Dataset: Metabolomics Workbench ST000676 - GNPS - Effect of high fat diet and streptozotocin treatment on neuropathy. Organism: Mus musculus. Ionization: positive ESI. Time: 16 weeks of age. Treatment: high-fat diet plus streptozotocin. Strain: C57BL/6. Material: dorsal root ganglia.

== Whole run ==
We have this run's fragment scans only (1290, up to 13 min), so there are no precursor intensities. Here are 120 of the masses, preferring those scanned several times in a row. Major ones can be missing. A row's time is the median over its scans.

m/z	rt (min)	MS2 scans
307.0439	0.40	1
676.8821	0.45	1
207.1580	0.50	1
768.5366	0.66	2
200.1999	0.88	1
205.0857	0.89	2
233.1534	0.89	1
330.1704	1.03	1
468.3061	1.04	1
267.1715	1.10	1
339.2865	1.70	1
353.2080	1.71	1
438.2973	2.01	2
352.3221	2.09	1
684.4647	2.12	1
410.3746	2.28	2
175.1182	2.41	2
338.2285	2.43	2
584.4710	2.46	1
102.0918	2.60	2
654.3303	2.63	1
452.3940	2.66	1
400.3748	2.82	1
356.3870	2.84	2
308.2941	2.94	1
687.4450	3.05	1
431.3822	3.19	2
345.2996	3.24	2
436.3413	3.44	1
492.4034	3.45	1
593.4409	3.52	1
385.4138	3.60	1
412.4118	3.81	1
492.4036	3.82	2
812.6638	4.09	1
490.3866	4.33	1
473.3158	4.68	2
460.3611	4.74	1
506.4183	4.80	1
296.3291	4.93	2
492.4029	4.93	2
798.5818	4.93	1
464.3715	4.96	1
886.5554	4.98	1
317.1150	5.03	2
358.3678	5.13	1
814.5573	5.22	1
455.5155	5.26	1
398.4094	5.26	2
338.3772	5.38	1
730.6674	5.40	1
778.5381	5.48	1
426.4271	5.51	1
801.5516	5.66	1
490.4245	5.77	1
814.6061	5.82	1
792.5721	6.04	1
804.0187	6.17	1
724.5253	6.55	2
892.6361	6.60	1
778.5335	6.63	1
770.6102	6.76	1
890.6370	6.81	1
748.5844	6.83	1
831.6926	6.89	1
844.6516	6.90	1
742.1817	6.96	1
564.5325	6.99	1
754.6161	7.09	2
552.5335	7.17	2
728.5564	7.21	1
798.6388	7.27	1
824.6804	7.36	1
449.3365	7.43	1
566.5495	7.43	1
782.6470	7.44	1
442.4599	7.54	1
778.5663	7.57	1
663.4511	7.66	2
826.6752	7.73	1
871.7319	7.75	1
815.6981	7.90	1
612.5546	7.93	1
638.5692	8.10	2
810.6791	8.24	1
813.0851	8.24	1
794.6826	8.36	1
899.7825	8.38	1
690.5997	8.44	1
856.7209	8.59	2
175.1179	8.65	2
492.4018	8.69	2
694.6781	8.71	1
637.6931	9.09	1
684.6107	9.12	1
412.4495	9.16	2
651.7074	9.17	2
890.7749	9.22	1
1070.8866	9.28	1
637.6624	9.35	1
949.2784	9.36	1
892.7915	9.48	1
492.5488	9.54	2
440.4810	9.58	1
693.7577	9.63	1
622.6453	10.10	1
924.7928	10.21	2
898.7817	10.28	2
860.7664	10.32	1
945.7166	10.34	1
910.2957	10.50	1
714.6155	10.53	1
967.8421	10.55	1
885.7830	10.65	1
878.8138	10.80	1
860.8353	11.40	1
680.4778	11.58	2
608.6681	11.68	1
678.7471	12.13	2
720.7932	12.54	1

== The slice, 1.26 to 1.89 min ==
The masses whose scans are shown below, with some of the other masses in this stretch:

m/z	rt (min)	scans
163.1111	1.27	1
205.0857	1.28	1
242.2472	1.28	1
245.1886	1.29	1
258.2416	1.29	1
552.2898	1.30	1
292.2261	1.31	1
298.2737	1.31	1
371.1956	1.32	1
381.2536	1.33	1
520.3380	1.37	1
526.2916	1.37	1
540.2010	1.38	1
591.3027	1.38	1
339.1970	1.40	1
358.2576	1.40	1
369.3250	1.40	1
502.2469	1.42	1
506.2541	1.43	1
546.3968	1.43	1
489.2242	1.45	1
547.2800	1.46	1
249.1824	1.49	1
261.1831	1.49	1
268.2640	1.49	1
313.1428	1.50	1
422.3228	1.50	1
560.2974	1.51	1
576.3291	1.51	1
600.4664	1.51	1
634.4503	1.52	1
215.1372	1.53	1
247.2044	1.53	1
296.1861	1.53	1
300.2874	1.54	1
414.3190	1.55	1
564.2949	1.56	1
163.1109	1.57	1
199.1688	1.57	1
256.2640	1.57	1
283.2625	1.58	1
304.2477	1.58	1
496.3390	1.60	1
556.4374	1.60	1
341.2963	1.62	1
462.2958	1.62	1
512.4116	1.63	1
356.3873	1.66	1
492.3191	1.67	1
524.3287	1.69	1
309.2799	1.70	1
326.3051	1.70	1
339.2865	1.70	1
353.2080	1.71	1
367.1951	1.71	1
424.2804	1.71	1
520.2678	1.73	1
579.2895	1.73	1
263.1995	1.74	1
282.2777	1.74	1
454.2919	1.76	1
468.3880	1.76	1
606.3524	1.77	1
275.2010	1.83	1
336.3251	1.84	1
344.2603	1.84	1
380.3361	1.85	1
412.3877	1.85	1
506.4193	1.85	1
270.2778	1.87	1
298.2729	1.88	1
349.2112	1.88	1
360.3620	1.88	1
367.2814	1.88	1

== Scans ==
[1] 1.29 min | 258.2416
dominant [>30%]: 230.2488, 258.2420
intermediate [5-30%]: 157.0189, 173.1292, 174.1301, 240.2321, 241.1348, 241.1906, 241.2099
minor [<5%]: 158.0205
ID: The ion is C15H32NO2+.

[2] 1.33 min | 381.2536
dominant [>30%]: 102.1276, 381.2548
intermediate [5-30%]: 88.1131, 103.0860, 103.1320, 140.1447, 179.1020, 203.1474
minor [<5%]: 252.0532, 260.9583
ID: Small ions: 103.0860 C4H11N2O+, 102.1276 C6H16N+. No confident formula. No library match.

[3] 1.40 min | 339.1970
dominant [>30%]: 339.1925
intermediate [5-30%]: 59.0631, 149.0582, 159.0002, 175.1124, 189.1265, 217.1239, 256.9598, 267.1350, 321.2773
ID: No confident formula. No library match.

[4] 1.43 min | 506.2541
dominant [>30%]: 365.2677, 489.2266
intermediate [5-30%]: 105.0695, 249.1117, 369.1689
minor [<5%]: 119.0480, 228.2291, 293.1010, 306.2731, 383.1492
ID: Best ion formula, uncertain: C30H36NO6+.

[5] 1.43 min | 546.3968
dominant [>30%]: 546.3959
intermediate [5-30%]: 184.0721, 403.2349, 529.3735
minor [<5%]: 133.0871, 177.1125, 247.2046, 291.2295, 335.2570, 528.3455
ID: Losses from the precursor: NH3 to 529.3735. No confident formula. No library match.

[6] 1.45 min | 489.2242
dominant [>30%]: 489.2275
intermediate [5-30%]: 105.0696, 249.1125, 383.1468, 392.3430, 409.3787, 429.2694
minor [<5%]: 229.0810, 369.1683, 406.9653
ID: Small ions: 105.0696 C8H9+. No confident formula. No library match.

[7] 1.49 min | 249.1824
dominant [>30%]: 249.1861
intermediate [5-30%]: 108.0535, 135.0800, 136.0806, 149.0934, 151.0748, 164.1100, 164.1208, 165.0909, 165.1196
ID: Best ion formula, uncertain: C16H25O2+. This scan alone may not settle the call.

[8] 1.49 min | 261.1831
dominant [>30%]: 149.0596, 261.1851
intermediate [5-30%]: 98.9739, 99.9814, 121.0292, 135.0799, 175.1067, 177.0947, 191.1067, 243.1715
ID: Tentative formulas, best first: C17H25O2+ 0.79. If C17H25O2+: assigned product ions: 149.0596 C9H9O2+, 121.0292 C7H5O2+. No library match.

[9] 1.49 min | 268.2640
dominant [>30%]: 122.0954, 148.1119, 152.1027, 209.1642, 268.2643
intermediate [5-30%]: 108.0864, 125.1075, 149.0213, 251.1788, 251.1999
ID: No confident formula. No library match.

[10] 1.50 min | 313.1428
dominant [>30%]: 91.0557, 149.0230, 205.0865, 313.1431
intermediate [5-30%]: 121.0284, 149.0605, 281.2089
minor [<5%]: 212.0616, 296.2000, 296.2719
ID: [M+H]+ of C19H20O4; probably Benzyl butyl phthalate, CCCCOC(=O)c1ccccc1C(=O)OCc1ccccc1 or a near isomer. Class: Benzene and substituted derivatives.

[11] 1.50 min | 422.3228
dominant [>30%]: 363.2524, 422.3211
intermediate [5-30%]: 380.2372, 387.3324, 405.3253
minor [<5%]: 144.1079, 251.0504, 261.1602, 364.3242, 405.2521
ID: Losses from the precursor: C3H9N to 363.2524. Tentative formulas, best first: C25H44NO4+ 0.20. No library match.

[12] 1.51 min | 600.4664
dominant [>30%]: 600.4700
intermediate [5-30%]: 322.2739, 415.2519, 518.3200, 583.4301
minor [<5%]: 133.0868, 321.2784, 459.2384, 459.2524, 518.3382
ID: Peaks explained: 415.2519 C18H39O10+, 322.2739 C20H36NO2+. The ion is C30H66NO10+.

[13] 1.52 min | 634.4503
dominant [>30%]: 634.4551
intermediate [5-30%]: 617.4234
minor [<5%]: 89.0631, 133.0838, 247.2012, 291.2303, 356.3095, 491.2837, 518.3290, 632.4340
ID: Assigned ions: 617.4234 C33H61O10+, 491.2837 C24H43O10+. Tentatively Nonoxynol-9, CCCCCCCCCc1ccc(OCCOCCOCCOCCOCCOCCOCCOCCOCCO)cc1 (C33H60O10, [M+NH4]+). Class: Phenol ethers.
Candidates for C33H60O10 [M+NH4]+, with the chance of each: Nonoxynol-9, CCCCCCCCCc1ccc(OCCOCCOCCOCCOCCOCCOCCOCCOCCO)cc1, p=0.54; CCC(C)CCC(CC)c1ccc(OCCOCCOCCOCCOCCOCCOCCOCCOCCO)cc1, p=0.07; CCC(C)CC(C)(CC)c1ccc(OCCOCCOCCOCCOCCOCCOCCOCCOCCO)cc1, p=0.06; CCCCCCC(C)(C)c1ccc(OCCOCCOCCOCCOCCOCCOCCOCCOCCO)cc1, p=0.04; other, p=0.29

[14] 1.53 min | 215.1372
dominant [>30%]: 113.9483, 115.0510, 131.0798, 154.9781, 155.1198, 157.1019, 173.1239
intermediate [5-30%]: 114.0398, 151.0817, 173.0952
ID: No confident formula. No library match.

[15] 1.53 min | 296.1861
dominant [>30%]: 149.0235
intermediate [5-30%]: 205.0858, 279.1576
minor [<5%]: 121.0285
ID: Assigned product ions: 279.1576 C16H23O4+, 149.0235 C8H5O3+. Tentatively Dibutyl phthalate, CCCCOC(=O)c1ccccc1C(=O)OCCCC or a related isomer (C16H22O4, [M+NH4]+).

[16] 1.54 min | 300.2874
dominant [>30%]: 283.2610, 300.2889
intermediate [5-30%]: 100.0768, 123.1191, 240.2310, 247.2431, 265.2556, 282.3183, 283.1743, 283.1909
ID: Losses from the precursor: NH3 to 283.2610. The ion is C18H38NO2+. This scan alone may not settle the call.

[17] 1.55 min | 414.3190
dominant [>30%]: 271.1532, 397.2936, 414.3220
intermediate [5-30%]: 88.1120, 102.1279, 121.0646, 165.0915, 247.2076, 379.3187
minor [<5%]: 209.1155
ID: Losses from the precursor: NH3 to 397.2936. The ion is C23H44NO5+. This scan alone may not settle the call.

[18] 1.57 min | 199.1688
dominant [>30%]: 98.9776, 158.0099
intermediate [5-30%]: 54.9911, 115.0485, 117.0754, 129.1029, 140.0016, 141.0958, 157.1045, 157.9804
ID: Small ions: 129.1029 C6H13N2O+. No confident formula. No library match.

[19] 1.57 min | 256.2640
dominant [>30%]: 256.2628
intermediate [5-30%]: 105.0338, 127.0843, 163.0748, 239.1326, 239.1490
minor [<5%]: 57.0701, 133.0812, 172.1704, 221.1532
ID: Small ions: 172.1704 C10H22NO+, 57.0701 C4H9+. No confident formula. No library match.

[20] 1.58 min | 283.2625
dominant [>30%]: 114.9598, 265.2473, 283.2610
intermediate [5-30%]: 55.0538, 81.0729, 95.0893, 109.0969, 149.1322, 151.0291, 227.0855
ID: Best ion formula, uncertain: C18H35O2+.

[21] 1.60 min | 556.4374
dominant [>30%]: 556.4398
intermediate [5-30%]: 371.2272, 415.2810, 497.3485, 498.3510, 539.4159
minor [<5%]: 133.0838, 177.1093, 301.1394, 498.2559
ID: The ion is C28H62NO9+. This scan alone may not settle the call.

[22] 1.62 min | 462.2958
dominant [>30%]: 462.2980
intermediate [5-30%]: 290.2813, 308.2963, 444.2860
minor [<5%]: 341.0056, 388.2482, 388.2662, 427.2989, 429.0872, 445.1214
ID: Losses from the precursor: H2O to 444.2860. Tentatively the lipid LPE O-18:3 (C23H44NO6P, [M+H]+). The call may need more than this one scan.

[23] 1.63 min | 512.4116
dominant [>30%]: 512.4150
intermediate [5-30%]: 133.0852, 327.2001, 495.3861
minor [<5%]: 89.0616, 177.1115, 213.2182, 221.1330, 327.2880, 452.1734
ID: Losses from the precursor: NH3 to 495.3861. Best ion formula, uncertain: C26H58NO8+. This scan alone may not settle the call.
Candidates for C26H54O8 [M+NH4]+, with the chance of each: Dodecylheptaglycol, CCCCCCCCCCCCOCCOCCOCCOCCOCCOCCOCCO, p=0.11; CCCCCCCCCCC(C)OCCOCCOCCOCCOCCOCCOCCO (in silico), p=0.03; other, p=0.86

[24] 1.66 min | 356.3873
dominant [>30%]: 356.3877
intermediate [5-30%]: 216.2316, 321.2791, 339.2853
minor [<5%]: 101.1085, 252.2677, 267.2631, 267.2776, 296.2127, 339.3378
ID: Best ion formula, uncertain: C23H50NO+. The call may need more than this one scan.

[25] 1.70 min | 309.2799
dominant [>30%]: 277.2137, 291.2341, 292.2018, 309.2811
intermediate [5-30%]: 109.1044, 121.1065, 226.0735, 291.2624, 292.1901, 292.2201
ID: No confident formula. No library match.

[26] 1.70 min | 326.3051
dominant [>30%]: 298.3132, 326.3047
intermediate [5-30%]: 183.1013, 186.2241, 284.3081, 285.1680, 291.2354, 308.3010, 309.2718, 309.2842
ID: Best ion formula, uncertain: C20H40NO2+.

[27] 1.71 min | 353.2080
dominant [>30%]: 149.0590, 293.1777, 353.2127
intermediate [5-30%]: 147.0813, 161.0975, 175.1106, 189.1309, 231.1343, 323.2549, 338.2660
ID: Best ion formula, uncertain: C23H29O3+. This scan alone may not settle the call.

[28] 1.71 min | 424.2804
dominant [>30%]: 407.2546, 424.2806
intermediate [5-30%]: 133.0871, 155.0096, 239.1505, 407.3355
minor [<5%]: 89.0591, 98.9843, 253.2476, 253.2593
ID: Losses from the precursor: NH3 to 407.2546. Tentative formulas, best first: C22H38N3O5+ 0.59. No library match.

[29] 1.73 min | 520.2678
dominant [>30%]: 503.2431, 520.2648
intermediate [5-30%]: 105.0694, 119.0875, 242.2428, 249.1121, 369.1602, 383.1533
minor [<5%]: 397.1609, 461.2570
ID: Losses from the precursor: NH3 to 503.2431. Small ions: 105.0694 C8H9+. No confident formula. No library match.

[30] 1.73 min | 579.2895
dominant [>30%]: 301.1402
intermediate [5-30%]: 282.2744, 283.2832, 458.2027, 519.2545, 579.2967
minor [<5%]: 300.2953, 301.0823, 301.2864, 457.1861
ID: The ion is C32H44NaO8+. This scan alone may not settle the call.

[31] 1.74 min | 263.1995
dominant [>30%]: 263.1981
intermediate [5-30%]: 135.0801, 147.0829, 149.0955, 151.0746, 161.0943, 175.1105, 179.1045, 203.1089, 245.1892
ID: Losses from the precursor: H2O to 245.1892. No confident formula. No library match.

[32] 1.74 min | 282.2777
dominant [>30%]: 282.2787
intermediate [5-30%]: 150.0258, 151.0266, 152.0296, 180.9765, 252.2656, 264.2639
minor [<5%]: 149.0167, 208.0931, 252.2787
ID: Best ion formula, uncertain: C18H36NO+.

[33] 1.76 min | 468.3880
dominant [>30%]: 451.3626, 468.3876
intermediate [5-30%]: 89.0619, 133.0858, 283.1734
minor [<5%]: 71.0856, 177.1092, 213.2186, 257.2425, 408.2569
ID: Losses from the precursor: NH3 to 451.3626. Tentatively Hexaethylene glycol monododecyl ether, CCCCCCCCCCCCOCCOCCOCCOCCOCCOCCO or a related isomer (C24H50O7, [M+NH4]+). Class: Organooxygen compounds. This scan alone may not settle the call.

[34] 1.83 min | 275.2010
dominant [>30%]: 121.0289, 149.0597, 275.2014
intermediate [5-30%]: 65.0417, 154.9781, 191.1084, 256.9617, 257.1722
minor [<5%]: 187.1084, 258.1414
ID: Tentative formulas, best first: C18H27O2+ 0.68. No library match.

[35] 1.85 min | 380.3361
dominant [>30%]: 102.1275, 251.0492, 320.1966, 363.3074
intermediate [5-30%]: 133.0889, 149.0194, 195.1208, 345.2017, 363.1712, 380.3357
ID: The ion is C20H46NO5+. This scan alone may not settle the call.

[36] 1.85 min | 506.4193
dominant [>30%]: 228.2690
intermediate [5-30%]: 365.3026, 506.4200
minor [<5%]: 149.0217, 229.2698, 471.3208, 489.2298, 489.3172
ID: Tentative formulas, best first: C31H56NO4+ 0.63. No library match.

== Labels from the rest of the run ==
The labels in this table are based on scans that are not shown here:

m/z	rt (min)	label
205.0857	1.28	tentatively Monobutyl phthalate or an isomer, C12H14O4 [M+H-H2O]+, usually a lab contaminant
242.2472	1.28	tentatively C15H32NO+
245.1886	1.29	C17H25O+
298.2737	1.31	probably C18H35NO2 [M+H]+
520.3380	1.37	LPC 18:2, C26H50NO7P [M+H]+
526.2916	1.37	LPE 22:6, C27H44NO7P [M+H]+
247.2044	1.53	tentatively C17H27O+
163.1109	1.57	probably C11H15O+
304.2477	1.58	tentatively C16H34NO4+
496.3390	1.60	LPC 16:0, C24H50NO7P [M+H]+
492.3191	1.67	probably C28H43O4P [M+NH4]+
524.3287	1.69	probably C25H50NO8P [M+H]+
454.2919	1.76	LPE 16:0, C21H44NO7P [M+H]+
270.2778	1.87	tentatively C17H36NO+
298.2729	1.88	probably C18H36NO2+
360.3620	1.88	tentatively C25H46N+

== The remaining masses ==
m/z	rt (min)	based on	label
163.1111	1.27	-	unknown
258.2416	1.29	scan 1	C15H32NO2+
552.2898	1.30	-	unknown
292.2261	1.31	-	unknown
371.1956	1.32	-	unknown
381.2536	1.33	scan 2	unknown
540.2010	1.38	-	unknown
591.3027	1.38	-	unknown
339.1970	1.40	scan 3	unknown
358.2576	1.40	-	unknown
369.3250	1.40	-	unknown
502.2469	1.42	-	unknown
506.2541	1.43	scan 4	tentatively C30H36NO6+
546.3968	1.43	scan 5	unknown
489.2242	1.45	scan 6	unknown
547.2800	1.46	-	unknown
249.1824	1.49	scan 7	tentatively C16H25O2+
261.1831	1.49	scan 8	unknown
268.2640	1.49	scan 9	unknown
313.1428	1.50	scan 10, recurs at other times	likely Benzyl butyl phthalate or an isomer, C19H20O4 [M+H]+, usually a lab contaminant (perhaps background, or a peak's tail)
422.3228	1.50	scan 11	unknown
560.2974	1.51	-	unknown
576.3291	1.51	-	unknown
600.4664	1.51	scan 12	C30H66NO10+
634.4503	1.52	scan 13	tentatively Nonoxynol-9, C33H60O10 [M+NH4]+, usually a lab contaminant
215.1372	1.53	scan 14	unknown
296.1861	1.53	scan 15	tentatively Dibutyl phthalate or an isomer, C16H22O4 [M+NH4]+, usually a lab contaminant
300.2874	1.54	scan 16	probably C18H38NO2+
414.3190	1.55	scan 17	probably C23H44NO5+
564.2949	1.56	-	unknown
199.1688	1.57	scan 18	unknown
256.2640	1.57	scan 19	unknown
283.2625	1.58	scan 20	tentatively C18H35O2+
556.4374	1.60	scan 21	probably C28H62NO9+
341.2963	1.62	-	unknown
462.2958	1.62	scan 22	tentatively LPE O-18:3, C23H44NO6P [M+H]+
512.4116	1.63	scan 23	tentatively C26H58NO8+
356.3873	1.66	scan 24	tentatively C23H50NO+
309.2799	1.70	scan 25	unknown
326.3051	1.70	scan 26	tentatively C20H40NO2+
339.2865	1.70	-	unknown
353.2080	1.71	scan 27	tentatively C23H29O3+
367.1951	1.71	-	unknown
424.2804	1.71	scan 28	unknown
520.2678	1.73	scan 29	unknown
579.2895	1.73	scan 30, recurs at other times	probably C32H44NaO8+ (perhaps background, or a peak's tail)
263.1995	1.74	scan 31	unknown
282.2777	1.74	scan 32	tentatively C18H36NO+
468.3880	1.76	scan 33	tentatively Hexaethylene glycol monododecyl ether or an isomer, C24H50O7 [M+NH4]+, usually a lab contaminant
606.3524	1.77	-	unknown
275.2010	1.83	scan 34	unknown
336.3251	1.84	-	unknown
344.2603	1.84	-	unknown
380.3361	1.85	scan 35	probably C20H46NO5+
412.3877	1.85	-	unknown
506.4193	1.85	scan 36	unknown
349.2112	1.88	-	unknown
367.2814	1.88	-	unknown